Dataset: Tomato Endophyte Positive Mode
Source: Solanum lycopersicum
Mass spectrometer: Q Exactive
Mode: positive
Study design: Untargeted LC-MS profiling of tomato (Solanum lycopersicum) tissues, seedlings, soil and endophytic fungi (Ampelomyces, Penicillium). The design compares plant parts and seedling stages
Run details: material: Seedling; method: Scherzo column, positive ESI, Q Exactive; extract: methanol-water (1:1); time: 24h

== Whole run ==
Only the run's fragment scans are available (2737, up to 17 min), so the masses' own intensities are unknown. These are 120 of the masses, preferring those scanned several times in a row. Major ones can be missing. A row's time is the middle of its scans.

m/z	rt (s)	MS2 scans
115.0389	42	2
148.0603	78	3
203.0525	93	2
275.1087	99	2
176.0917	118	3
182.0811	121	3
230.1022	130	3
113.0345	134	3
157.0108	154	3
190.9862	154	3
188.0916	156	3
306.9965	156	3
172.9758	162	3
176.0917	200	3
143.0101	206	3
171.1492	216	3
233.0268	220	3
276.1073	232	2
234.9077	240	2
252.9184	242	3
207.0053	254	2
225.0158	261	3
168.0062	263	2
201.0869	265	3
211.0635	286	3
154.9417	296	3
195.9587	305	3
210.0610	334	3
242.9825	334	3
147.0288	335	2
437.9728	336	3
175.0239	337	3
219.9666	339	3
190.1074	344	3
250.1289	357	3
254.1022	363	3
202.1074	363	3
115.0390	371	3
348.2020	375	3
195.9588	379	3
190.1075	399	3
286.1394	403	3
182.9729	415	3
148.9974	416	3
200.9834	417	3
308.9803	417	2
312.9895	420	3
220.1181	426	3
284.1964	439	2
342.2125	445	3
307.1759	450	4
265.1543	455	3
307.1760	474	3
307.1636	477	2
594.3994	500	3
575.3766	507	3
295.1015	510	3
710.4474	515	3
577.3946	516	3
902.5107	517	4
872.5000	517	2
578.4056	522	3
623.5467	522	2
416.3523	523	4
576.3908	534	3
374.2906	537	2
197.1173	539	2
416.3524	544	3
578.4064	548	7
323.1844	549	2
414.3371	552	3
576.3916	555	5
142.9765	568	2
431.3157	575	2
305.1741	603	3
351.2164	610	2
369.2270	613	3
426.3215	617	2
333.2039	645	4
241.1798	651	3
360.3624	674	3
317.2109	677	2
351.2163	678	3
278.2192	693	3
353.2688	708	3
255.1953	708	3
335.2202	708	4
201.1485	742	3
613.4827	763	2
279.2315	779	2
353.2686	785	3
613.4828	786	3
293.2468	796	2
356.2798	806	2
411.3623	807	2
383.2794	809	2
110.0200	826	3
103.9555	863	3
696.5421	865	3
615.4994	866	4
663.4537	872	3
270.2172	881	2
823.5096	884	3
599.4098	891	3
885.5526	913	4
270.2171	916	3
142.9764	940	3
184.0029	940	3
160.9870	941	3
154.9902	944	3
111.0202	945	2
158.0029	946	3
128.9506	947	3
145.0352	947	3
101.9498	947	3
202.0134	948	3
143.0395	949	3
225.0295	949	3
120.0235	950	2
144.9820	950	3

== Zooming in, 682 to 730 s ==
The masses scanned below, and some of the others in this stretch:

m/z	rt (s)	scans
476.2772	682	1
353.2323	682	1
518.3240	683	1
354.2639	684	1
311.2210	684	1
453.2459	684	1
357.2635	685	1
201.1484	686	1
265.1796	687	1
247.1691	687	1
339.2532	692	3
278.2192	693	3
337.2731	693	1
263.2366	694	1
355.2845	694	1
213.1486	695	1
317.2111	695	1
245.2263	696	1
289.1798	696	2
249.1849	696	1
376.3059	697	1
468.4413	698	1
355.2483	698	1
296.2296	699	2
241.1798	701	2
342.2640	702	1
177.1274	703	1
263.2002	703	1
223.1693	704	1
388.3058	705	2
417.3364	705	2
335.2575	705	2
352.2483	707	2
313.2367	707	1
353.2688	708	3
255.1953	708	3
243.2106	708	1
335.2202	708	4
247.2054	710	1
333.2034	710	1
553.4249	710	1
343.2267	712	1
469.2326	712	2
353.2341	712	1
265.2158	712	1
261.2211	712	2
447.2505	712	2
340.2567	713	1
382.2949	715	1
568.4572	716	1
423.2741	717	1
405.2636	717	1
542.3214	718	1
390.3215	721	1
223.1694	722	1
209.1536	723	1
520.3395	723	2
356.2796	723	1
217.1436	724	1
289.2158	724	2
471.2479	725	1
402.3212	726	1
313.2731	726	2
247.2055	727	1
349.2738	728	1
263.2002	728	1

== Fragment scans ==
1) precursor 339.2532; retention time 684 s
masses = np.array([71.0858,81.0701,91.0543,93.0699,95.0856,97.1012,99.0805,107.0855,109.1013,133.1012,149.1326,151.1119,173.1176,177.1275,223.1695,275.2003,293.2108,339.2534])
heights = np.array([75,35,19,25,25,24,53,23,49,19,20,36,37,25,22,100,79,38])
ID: Ion C20H35O4+, likely [M+H]+ of C20H34O4; structure open. Likely class: Fatty Acyls.
Annotated peaks:
  339.2534 C20H35O4+ precursor
  293.2108 C18H29O3+ (loss of C2H6O)
  275.2003 C18H27O2+
  223.1695 C14H23O2+
  177.1275 C12H17O+
  173.1176 C9H17O3+
  151.1119 C10H15O+
  149.1326 C11H17+
  133.1012 C10H13+
  109.1013 C8H13+
  107.0855 C8H11+
  99.0805 C6H11O+
  97.1012 C7H13+
  95.0856 C7H11+
  93.0699 C7H9+
  91.0543 C7H7+
  81.0701 C6H9+
  71.0858 C5H11+

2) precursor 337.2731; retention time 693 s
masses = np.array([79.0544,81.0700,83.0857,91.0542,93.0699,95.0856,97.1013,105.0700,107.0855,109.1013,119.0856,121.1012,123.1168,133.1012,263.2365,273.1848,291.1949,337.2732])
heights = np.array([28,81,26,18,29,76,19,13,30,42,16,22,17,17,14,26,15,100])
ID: Ion formula C21H37O3+; adduct and structure open.
Annotated peaks:
  337.2732 C21H37O3+ precursor
  263.2365 C18H31O+ (loss of C3H6O2)
  133.1012 C10H13+
  123.1168 C9H15+
  121.1012 C9H13+
  119.0856 C9H11+
  109.1013 C8H13+
  107.0855 C8H11+
  105.0700 C8H9+
  97.1013 C7H13+
  95.0856 C7H11+
  93.0699 C7H9+
  91.0542 C7H7+
  83.0857 C6H11+
  81.0700 C6H9+
  79.0544 C6H7+

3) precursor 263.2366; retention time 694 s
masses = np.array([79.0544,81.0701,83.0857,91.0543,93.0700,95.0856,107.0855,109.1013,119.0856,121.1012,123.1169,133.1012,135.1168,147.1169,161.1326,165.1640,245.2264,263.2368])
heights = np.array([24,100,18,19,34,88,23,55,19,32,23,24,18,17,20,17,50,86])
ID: Ion formula C18H31O+; adduct and structure open.
Annotated peaks:
  263.2368 C18H31O+ precursor
  245.2264 C18H29+ (loss of H2O)
  165.1640 C12H21+ (loss of C6H10O)
  161.1326 C12H17+
  147.1169 C11H15+
  135.1168 C10H15+
  133.1012 C10H13+
  123.1169 C9H15+
  121.1012 C9H13+
  119.0856 C9H11+
  109.1013 C8H13+
  107.0855 C8H11+
  95.0856 C7H11+
  93.0700 C7H9+
  91.0543 C7H7+
  83.0857 C6H11+
  81.0701 C6H9+
  79.0544 C6H7+

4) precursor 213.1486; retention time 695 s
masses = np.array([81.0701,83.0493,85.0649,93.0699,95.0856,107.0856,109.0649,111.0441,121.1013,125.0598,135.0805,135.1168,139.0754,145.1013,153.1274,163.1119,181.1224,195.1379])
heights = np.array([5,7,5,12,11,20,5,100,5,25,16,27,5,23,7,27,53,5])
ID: Ion formula C12H21O3+; adduct and structure open.
Annotated peaks:
  195.1379 C12H19O2+ (loss of H2O)
  181.1224 C11H17O2+ (loss of CH4O)
  163.1119 C11H15O+
  153.1274 C10H17O+ (loss of C2H4O2)
  145.1013 C11H13+
  139.0754 C8H11O2+ (loss of C4H10O)
  135.1168 C10H15+ (loss of C2H6O3)
  135.0805 C9H11O+
  125.0598 C7H9O2+ (loss of C5H12O)
  121.1013 C9H13+ (loss of C3H8O3)
  111.0441 C6H7O2+
  109.0649 C7H9O+
  107.0856 C8H11+
  95.0856 C7H11+
  93.0699 C7H9+
  85.0649 C5H9O+
  83.0493 C5H7O+
  81.0701 C6H9+

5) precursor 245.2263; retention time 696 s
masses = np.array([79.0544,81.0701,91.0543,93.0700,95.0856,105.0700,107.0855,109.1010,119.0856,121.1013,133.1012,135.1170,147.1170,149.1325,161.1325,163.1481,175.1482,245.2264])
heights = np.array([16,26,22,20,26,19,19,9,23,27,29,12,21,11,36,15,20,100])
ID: Ion formula C18H29+; adduct and structure open.
Annotated peaks:
  245.2264 C18H29+ precursor
  175.1482 C13H19+ (loss of C5H10)
  163.1481 C12H19+ (loss of C6H10)
  161.1325 C12H17+ (loss of C6H12)
  149.1325 C11H17+ (loss of C7H12)
  147.1170 C11H15+ (loss of C7H14)
  135.1170 C10H15+
  133.1012 C10H13+
  121.1013 C9H13+
  119.0856 C9H11+
  109.1010 C8H13+
  107.0855 C8H11+
  105.0700 C8H9+
  95.0856 C7H11+
  93.0700 C7H9+
  91.0543 C7H7+
  81.0701 C6H9+
  79.0544 C6H7+

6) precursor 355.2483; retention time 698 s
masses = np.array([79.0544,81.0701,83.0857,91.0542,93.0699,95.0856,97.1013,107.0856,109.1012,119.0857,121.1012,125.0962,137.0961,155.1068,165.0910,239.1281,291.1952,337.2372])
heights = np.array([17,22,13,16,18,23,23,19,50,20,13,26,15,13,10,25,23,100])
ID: Ion formula C20H35O5+; adduct and structure open.
Annotated peaks:
  337.2372 C20H33O4+ (loss of H2O)
  291.1952 C18H27O3+
  239.1281 C13H19O4+
  165.0910 C10H13O2+
  155.1068 C9H15O2+
  137.0961 C9H13O+
  125.0962 C8H13O+
  121.1012 C9H13+
  119.0857 C9H11+
  109.1012 C8H13+
  107.0856 C8H11+
  97.1013 C7H13+
  95.0856 C7H11+
  93.0699 C7H9+
  91.0542 C7H7+
  83.0857 C6H11+
  81.0701 C6H9+
  79.0544 C6H7+

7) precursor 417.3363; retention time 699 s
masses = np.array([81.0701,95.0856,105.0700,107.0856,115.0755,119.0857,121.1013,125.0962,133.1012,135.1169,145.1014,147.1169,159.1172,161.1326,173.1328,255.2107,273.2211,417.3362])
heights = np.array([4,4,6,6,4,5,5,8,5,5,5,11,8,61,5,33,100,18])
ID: Neutral formula C27H44O3 ([M+H]+); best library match Tigogenin, SMILES CC1CCC2(OC1)OC1CC3C4CCC5CC(O)CCC5(C)C4CCC3(C)C1C2C.
Annotated peaks:
  417.3362 C27H45O3+ precursor
  273.2211 C19H29O+
  255.2107 C19H27+
  173.1328 C13H17+
  161.1326 C12H17+
  159.1172 C12H15+
  147.1169 C11H15+
  145.1014 C11H13+
  135.1169 C10H15+
  133.1012 C10H13+
  125.0962 C8H13O+
  121.1013 C9H13+
  119.0857 C9H11+
  107.0856 C8H11+
  105.0700 C8H9+
  95.0856 C7H11+
  81.0701 C6H9+

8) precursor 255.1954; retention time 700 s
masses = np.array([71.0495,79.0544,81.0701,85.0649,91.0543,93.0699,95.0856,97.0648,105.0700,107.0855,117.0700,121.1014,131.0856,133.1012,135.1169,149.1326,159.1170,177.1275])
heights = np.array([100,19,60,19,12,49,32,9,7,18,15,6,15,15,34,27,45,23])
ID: Ion formula C15H27O3+; adduct and structure open.
Annotated peaks:
  177.1275 C12H17O+
  159.1170 C12H15+
  149.1326 C11H17+
  135.1169 C10H15+
  133.1012 C10H13+
  131.0856 C10H11+
  121.1014 C9H13+
  117.0700 C9H9+
  107.0855 C8H11+
  105.0700 C8H9+
  97.0648 C6H9O+
  95.0856 C7H11+
  93.0699 C7H9+
  91.0543 C7H7+
  85.0649 C5H9O+
  81.0701 C6H9+
  79.0544 C6H7+
  71.0495 C4H7O+

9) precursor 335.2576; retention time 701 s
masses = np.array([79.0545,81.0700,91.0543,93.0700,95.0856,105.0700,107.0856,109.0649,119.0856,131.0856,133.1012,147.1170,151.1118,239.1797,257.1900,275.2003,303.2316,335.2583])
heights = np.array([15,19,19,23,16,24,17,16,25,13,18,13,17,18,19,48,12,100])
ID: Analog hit: FA 18:2;O3 | [M+H-2H2O]+ | delta +42.0470 | +C3H6. Ion formula C21H35O3+. Likely change: C3H6 more (longer chain). Treat the relationship as a lead only.
Annotated peaks:
  335.2583 C21H35O3+ precursor
  275.2003 C18H27O2+ (loss of C3H8O)
  257.1900 C18H25O+
  239.1797 C18H23+
  151.1118 C10H15O+
  147.1170 C11H15+
  133.1012 C10H13+
  131.0856 C10H11+
  119.0856 C9H11+
  109.0649 C7H9O+
  107.0856 C8H11+
  105.0700 C8H9+
  95.0856 C7H11+
  93.0700 C7H9+
  91.0543 C7H7+
  81.0700 C6H9+
  79.0545 C6H7+

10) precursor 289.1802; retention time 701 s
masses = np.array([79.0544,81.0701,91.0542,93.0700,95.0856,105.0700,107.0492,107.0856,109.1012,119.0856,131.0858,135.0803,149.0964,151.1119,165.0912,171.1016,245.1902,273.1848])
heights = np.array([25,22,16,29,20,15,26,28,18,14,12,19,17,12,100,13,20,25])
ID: Ion formula probably C18H25O3+.
Annotated peaks:
  245.1902 C17H25O+ (loss of CO2)
  171.1016 C9H15O3+
  165.0912 C10H13O2+
  151.1119 C10H15O+
  149.0964 C10H13O+
  135.0803 C9H11O+
  131.0858 C10H11+
  119.0856 C9H11+
  109.1012 C8H13+
  107.0856 C8H11+
  107.0492 C7H7O+
  105.0700 C8H9+
  95.0856 C7H11+
  93.0700 C7H9+
  91.0542 C7H7+
  81.0701 C6H9+
  79.0544 C6H7+

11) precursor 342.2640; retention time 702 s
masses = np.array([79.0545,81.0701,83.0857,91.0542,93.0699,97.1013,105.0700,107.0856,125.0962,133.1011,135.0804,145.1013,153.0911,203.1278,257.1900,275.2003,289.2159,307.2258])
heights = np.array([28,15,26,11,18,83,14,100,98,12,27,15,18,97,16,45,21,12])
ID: Ion formula C19H36NO4+; adduct and structure open.
Annotated peaks:
  307.2258 C19H31O3+ (loss of H2O + NH3)
  289.2159 C19H29O2+ (loss of 2 H2O + NH3)
  275.2003 C18H27O2+
  257.1900 C18H25O+
  203.1278 C10H19O4+
  153.0911 C9H13O2+
  145.1013 C11H13+
  135.0804 C9H11O+
  133.1011 C10H13+
  125.0962 C8H13O+
  107.0856 C8H11+
  105.0700 C8H9+
  97.1013 C7H13+
  93.0699 C7H9+
  91.0542 C7H7+
  83.0857 C6H11+
  81.0701 C6H9+
  79.0545 C6H7+

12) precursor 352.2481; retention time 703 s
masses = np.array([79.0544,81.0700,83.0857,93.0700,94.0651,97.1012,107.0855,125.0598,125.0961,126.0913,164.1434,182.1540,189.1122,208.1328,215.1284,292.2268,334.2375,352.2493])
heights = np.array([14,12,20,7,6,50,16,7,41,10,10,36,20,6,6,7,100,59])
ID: Ion formula C20H34NO4+; adduct and structure open.
Annotated peaks:
  352.2493 C20H34NO4+ precursor
  334.2375 C20H32NO3+ (loss of H2O)
  292.2268 C18H30NO2+ (loss of C2H4O2)
  215.1284 C11H19O4+
  208.1328 C12H18NO2+
  189.1122 C9H17O4+
  182.1540 C11H20NO+
  164.1434 C11H18N+
  126.0913 C7H12NO+
  125.0961 C8H13O+
  125.0598 C7H9O2+
  107.0855 C8H11+
  97.1012 C7H13+
  94.0651 C6H8N+
  93.0700 C7H9+
  83.0857 C6H11+
  81.0700 C6H9+
  79.0544 C6H7+

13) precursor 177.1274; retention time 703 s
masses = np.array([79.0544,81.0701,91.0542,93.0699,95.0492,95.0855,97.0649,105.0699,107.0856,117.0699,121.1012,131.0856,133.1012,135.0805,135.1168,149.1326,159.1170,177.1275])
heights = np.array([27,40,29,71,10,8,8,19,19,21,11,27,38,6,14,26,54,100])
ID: Ion formula C12H17O+; adduct and structure open.
Annotated peaks:
  177.1275 C12H17O+ precursor
  159.1170 C12H15+ (loss of H2O)
  149.1326 C11H17+ (loss of CO)
  135.1168 C10H15+ (loss of C2H2O)
  135.0805 C9H11O+ (loss of C3H6)
  133.1012 C10H13+ (loss of C2H4O)
  131.0856 C10H11+ (loss of C2H6O)
  121.1012 C9H13+ (loss of C3H4O)
  117.0699 C9H9+ (loss of C3H8O)
  107.0856 C8H11+ (loss of C4H6O)
  105.0699 C8H9+ (loss of C4H8O)
  97.0649 C6H9O+ (loss of C6H8)
  95.0855 C7H11+ (loss of C5H6O)
  95.0492 C6H7O+ (loss of C6H10)
  93.0699 C7H9+ (loss of C5H8O)
  91.0542 C7H7+ (loss of C5H10O)
  81.0701 C6H9+ (loss of C6H8O)
  79.0544 C6H7+ (loss of C6H10O)

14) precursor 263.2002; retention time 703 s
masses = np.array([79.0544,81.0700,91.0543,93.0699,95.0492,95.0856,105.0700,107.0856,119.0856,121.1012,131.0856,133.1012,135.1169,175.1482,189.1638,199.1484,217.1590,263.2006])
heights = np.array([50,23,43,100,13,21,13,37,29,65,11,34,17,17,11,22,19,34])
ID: Ion formula C17H27O2+; adduct and structure open.
Annotated peaks:
  263.2006 C17H27O2+ precursor
  217.1590 C15H21O+ (loss of C2H6O)
  199.1484 C15H19+
  189.1638 C14H21+ (loss of C3H6O2)
  175.1482 C13H19+ (loss of C4H8O2)
  135.1169 C10H15+
  133.1012 C10H13+
  131.0856 C10H11+
  121.1012 C9H13+
  119.0856 C9H11+
  107.0856 C8H11+
  105.0700 C8H9+
  95.0856 C7H11+
  95.0492 C6H7O+
  93.0699 C7H9+
  91.0543 C7H7+
  81.0700 C6H9+
  79.0544 C6H7+

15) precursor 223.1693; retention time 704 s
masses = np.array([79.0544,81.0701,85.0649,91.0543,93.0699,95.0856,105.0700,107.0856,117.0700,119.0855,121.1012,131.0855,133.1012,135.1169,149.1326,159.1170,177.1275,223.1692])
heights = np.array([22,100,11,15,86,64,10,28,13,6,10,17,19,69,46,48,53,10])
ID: Ion formula C14H23O2+; adduct and structure open.
Annotated peaks:
  223.1692 C14H23O2+ precursor
  177.1275 C12H17O+ (loss of C2H6O)
  159.1170 C12H15+
  149.1326 C11H17+ (loss of C3H6O2)
  135.1169 C10H15+ (loss of C4H8O2)
  133.1012 C10H13+ (loss of C4H10O2)
  121.1012 C9H13+
  119.0855 C9H11+
  117.0700 C9H9+
  107.0856 C8H11+
  105.0700 C8H9+
  95.0856 C7H11+
  93.0699 C7H9+
  91.0543 C7H7+
  85.0649 C5H9O+
  81.0701 C6H9+
  79.0544 C6H7+

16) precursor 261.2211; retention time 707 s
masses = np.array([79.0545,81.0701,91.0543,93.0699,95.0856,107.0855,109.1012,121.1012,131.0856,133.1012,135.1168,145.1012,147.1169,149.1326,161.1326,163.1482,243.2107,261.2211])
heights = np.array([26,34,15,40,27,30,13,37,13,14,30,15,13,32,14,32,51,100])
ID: Ion formula C18H29O+; adduct and structure open. Likely class: Fatty Acyls.
Annotated peaks:
  261.2211 C18H29O+ precursor
  243.2107 C18H27+ (loss of H2O)
  163.1482 C12H19+ (loss of C6H10O)
  161.1326 C12H17+
  149.1326 C11H17+
  147.1169 C11H15+
  145.1012 C11H13+
  135.1168 C10H15+
  133.1012 C10H13+
  131.0856 C10H11+
  121.1012 C9H13+
  109.1012 C8H13+
  107.0855 C8H11+
  95.0856 C7H11+
  93.0699 C7H9+
  91.0543 C7H7+
  81.0701 C6H9+
  79.0545 C6H7+

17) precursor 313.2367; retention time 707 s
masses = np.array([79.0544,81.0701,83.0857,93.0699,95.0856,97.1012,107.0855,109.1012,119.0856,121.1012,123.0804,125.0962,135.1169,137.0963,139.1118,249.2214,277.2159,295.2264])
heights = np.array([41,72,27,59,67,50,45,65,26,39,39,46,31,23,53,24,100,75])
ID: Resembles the [M+H-H2O]+ spectrum of FA 18:2;O3 (m/z 311.2217); the precursor differs by +H2. Ion formula C18H33O4+. Reads as two more hydrogens (a reduced form). The formula is firmer than the structure.
Annotated peaks:
  295.2264 C18H31O3+ (loss of H2O)
  277.2159 C18H29O2+ (loss of 2 H2O)
  139.1118 C9H15O+
  137.0963 C9H13O+
  135.1169 C10H15+
  125.0962 C8H13O+
  123.0804 C8H11O+
  121.1012 C9H13+
  119.0856 C9H11+
  109.1012 C8H13+
  107.0855 C8H11+
  97.1012 C7H13+
  95.0856 C7H11+
  93.0699 C7H9+
  83.0857 C6H11+
  81.0701 C6H9+
  79.0544 C6H7+

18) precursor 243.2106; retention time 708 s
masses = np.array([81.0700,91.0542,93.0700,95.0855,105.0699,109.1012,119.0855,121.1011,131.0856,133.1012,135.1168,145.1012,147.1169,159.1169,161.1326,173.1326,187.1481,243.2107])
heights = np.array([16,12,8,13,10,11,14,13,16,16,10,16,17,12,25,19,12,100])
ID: Ion formula C18H27+; adduct and structure open.
Annotated peaks:
  243.2107 C18H27+ precursor
  187.1481 C14H19+ (loss of C4H8)
  173.1326 C13H17+ (loss of C5H10)
  161.1326 C12H17+ (loss of C6H10)
  159.1169 C12H15+ (loss of C6H12)
  147.1169 C11H15+ (loss of C7H12)
  145.1012 C11H13+ (loss of C7H14)
  135.1168 C10H15+
  133.1012 C10H13+
  131.0856 C10H11+
  121.1011 C9H13+
  119.0855 C9H11+
  109.1012 C8H13+
  105.0699 C8H9+
  95.0855 C7H11+
  93.0700 C7H9+
  91.0542 C7H7+
  81.0700 C6H9+

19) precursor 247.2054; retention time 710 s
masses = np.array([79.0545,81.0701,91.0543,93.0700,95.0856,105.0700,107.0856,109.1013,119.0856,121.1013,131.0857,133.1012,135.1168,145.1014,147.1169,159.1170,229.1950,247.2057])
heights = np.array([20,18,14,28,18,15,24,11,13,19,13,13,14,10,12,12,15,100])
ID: Ion formula C17H27O+; adduct and structure open.
Annotated peaks:
  247.2057 C17H27O+ precursor
  229.1950 C17H25+ (loss of H2O)
  159.1170 C12H15+ (loss of C5H12O)
  147.1169 C11H15+
  145.1014 C11H13+
  135.1168 C10H15+
  133.1012 C10H13+
  131.0857 C10H11+
  121.1013 C9H13+
  119.0856 C9H11+
  109.1013 C8H13+
  107.0856 C8H11+
  105.0700 C8H9+
  95.0856 C7H11+
  93.0700 C7H9+
  91.0543 C7H7+
  81.0701 C6H9+
  79.0545 C6H7+

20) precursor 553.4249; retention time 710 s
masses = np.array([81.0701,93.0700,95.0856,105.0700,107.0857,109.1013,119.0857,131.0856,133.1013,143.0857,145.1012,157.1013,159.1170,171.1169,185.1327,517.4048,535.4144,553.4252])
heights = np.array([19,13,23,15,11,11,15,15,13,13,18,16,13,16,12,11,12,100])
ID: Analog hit: Panaxatriol | CC1(C)CCCC(C)(C2CCC3(C)C2C(O)CC2C4(C)CCC(O)C(C)(C)C4C(O)CC23C)O1 | [M+H]+ | delta +76.0313 | +C6H4. Ion C36H57O4+, neutral C36H56O4. The scaffold is a hypothesis.
Annotated peaks:
  553.4252 C36H57O4+ precursor
  185.1327 C14H17+
  171.1169 C13H15+
  159.1170 C12H15+
  157.1013 C12H13+
  145.1012 C11H13+
  143.0857 C11H11+
  133.1013 C10H13+
  131.0856 C10H11+
  119.0857 C9H11+
  109.1013 C8H13+
  107.0857 C8H11+
  105.0700 C8H9+
  95.0856 C7H11+
  93.0700 C7H9+
  81.0701 C6H9+

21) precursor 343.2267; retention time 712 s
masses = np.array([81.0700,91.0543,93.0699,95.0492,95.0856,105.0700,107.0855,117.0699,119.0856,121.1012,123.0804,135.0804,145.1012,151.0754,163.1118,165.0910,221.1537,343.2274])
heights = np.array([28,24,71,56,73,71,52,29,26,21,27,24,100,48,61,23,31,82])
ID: Ion formula C22H31O3+; adduct and structure open.
Annotated peaks:
  343.2274 C22H31O3+ precursor
  221.1537 C14H21O2+
  165.0910 C10H13O2+
  163.1118 C11H15O+
  151.0754 C9H11O2+
  145.1012 C11H13+
  135.0804 C9H11O+
  123.0804 C8H11O+
  121.1012 C9H13+
  119.0856 C9H11+
  117.0699 C9H9+
  107.0855 C8H11+
  105.0700 C8H9+
  95.0856 C7H11+
  95.0492 C6H7O+
  93.0699 C7H9+
  91.0543 C7H7+
  81.0700 C6H9+

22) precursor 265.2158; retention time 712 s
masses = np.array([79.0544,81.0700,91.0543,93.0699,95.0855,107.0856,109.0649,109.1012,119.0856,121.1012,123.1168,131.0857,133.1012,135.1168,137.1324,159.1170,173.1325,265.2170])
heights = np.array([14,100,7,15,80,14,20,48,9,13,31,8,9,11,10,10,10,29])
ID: Ion formula C17H29O2+; adduct and structure open. Likely class: Fatty Acyls.
Annotated peaks:
  265.2170 C17H29O2+ precursor
  137.1324 C10H17+
  135.1168 C10H15+
  133.1012 C10H13+
  131.0857 C10H11+
  123.1168 C9H15+
  121.1012 C9H13+
  119.0856 C9H11+
  109.1012 C8H13+
  109.0649 C7H9O+
  107.0856 C8H11+
  95.0855 C7H11+
  93.0699 C7H9+
  91.0543 C7H7+
  81.0700 C6H9+
  79.0544 C6H7+

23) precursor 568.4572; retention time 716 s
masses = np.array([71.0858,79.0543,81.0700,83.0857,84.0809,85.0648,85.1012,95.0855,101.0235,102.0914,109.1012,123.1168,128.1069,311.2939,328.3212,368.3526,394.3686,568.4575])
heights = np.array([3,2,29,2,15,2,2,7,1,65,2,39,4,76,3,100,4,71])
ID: Ion formula C33H62NO6+; adduct and structure open. Likely class: Fatty Acyls.
Annotated peaks:
  568.4575 C33H62NO6+ precursor
  368.3526 C23H46NO2+
  311.2939 C20H39O2+
  123.1168 C9H15+
  102.0914 C5H12NO+
  95.0855 C7H11+
  84.0809 C5H10N+
  81.0700 C6H9+

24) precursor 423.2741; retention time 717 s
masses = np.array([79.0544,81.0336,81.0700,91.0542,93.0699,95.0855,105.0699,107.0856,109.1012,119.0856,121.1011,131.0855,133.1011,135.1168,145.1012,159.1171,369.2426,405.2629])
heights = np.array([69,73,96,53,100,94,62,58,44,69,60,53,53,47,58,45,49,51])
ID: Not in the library, but it fragments like Dihydrotestosterone (CC12CCC3C(CCC4CC(=O)CCC43C)C1CCC2O) offset by +132.0423 = +C5H8O4. So [M+H]+ of C24H38O6. The scaffold is a hypothesis.
Annotated peaks:
  405.2629 C24H37O5+ (loss of H2O)
  159.1171 C12H15+
  145.1012 C11H13+
  135.1168 C10H15+
  133.1011 C10H13+
  131.0855 C10H11+
  121.1011 C9H13+
  119.0856 C9H11+
  109.1012 C8H13+
  107.0856 C8H11+
  105.0699 C8H9+
  95.0855 C7H11+
  93.0699 C7H9+
  91.0542 C7H7+
  81.0700 C6H9+
  79.0544 C6H7+

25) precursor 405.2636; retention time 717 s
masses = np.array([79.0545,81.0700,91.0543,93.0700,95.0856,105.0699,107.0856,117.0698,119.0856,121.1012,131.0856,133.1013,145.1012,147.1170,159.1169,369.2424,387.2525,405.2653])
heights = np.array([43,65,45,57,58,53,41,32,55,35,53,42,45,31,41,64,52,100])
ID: Comes out with scan 24, and the two masses fit one molecule, C24H38O6, as [M+H]+ there and [M+H-H2O]+ here. So this ion is probably C24H37O5+.
Annotated peaks:
  405.2653 C24H37O5+ precursor
  387.2525 C24H35O4+ (loss of H2O)
  369.2424 C24H33O3+ (loss of 2 H2O)
  159.1169 C12H15+
  147.1170 C11H15+
  145.1012 C11H13+
  133.1013 C10H13+
  131.0856 C10H11+
  121.1012 C9H13+
  119.0856 C9H11+
  117.0698 C9H9+
  107.0856 C8H11+
  105.0699 C8H9+
  95.0856 C7H11+
  93.0700 C7H9+
  91.0543 C7H7+
  81.0700 C6H9+
  79.0545 C6H7+

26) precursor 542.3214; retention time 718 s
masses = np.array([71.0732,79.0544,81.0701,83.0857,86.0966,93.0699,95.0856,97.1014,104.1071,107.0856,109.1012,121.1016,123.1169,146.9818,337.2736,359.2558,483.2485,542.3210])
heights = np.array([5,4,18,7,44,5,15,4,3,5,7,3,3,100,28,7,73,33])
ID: Ion C26H50NNaO7P+, likely [M+Na]+ of C26H50NO7P; structure open. Likely class: Glycerophospholipids.
Annotated peaks:
  542.3210 C26H50NNaO7P+ precursor
  483.2485 C23H41NaO7P+ (loss of C3H9N)
  359.2558 C21H36NaO3+
  337.2736 C21H37O3+
  146.9818 C2H5NaO4P+
  109.1012 C8H13+
  107.0856 C8H11+
  95.0856 C7H11+
  93.0699 C7H9+
  86.0966 C5H12N+
  83.0857 C6H11+
  81.0701 C6H9+
  79.0544 C6H7+

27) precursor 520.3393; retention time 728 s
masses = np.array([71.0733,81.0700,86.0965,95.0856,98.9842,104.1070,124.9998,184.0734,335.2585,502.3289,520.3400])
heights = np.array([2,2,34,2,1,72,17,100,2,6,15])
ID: Elutes with scan 26, and together they fit one molecule, C26H50NO7P, as [M+Na]+ there and [M+H]+ here. Level 3: LPC 18:2 | C26H50NO7P | [M+H]+. The chain is known only by its carbons and double bonds.
Annotated peaks:
  520.3400 C26H51NO7P+ precursor
  502.3289 C26H49NO6P+ (loss of H2O)
  184.0734 C5H15NO4P+
  124.9998 C2H6O4P+
  104.1070 C5H14NO+
  86.0965 C5H12N+

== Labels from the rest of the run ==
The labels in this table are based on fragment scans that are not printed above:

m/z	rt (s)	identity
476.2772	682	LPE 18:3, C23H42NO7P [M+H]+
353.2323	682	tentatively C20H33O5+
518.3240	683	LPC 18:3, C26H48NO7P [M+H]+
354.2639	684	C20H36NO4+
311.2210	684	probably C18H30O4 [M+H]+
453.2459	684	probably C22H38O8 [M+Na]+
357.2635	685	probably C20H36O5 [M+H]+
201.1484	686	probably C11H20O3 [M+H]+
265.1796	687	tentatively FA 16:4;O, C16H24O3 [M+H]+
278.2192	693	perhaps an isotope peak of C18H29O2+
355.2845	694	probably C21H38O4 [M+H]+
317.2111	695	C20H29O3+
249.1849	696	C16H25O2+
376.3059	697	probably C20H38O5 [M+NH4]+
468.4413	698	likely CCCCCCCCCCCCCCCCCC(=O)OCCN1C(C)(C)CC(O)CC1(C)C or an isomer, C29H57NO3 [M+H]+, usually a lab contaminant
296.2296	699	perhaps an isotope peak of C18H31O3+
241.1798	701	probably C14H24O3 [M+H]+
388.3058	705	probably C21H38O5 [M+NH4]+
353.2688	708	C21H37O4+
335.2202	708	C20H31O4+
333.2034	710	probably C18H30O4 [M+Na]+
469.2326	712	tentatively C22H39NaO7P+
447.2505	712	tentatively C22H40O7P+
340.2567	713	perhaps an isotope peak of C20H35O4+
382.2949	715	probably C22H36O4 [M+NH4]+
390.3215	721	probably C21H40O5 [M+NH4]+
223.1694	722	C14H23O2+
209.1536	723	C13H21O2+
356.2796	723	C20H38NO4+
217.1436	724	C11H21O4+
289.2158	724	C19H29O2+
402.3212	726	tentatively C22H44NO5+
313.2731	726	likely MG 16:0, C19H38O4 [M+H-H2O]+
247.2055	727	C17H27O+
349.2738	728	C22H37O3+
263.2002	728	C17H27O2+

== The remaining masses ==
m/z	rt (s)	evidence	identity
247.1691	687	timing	probably [M+H-H2O]+ of the molecule that gives 265.1796 (tentatively FA 16:4;O)
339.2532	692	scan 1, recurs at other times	probably C20H34O4 [M+H]+ (perhaps background, or a peak's tail)
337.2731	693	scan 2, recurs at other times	C21H37O3+ (perhaps background, or a peak's tail)
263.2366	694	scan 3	C18H31O+
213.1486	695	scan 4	C12H21O3+
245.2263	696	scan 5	C18H29+
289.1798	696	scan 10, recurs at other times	tentatively C18H25O3+ (perhaps background, or a peak's tail)
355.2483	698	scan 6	C20H35O5+
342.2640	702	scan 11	C19H36NO4+
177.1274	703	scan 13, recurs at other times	C12H17O+ (perhaps background, or a peak's tail)
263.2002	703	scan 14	C17H27O2+
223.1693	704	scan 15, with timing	probably [M+H-H2O]+ of the molecule that gives 241.1798 (C14H24O3)
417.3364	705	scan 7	putatively Tigogenin, C27H44O3 [M+H]+
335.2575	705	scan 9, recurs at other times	C21H35O3+ (perhaps background, or a peak's tail)
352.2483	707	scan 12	C20H34NO4+
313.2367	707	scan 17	C18H33O4+
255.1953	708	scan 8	C15H27O3+
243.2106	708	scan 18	C18H27+
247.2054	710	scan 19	C17H27O+
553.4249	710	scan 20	probably C36H56O4 [M+H]+
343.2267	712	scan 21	C22H31O3+
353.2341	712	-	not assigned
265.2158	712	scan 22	C17H29O2+
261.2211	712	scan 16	C18H29O+
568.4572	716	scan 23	C33H62NO6+
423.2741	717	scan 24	probably C24H38O6 [M+H]+
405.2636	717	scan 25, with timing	probably [M+H-H2O]+ of the molecule that gives 423.2741 (C24H38O6)
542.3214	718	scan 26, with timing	probably [M+Na]+ of the molecule that gives 520.3395 (LPC 18:2)
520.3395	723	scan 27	LPC 18:2, C26H50NO7P [M+H]+
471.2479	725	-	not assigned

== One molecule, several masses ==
- At 687 s, 2 masses probably come from one molecule, tentatively FA 16:4;O (C16H24O3): 265.1796 [M+H]+ and 247.1691 [M+H-H2O]+.
- At 701 s, 2 masses probably come from one molecule, C14H24O3: 241.1798 [M+H]+ and 223.1693 [M+H-H2O]+.
- At 717 s, 2 masses probably come from one molecule, C24H38O6: 423.2741 [M+H]+ and 405.2636 [M+H-H2O]+.
- At 723 s, 2 masses probably come from one molecule, LPC 18:2 (C26H50NO7P): 520.3395 [M+H]+ and 542.3214 [M+Na]+.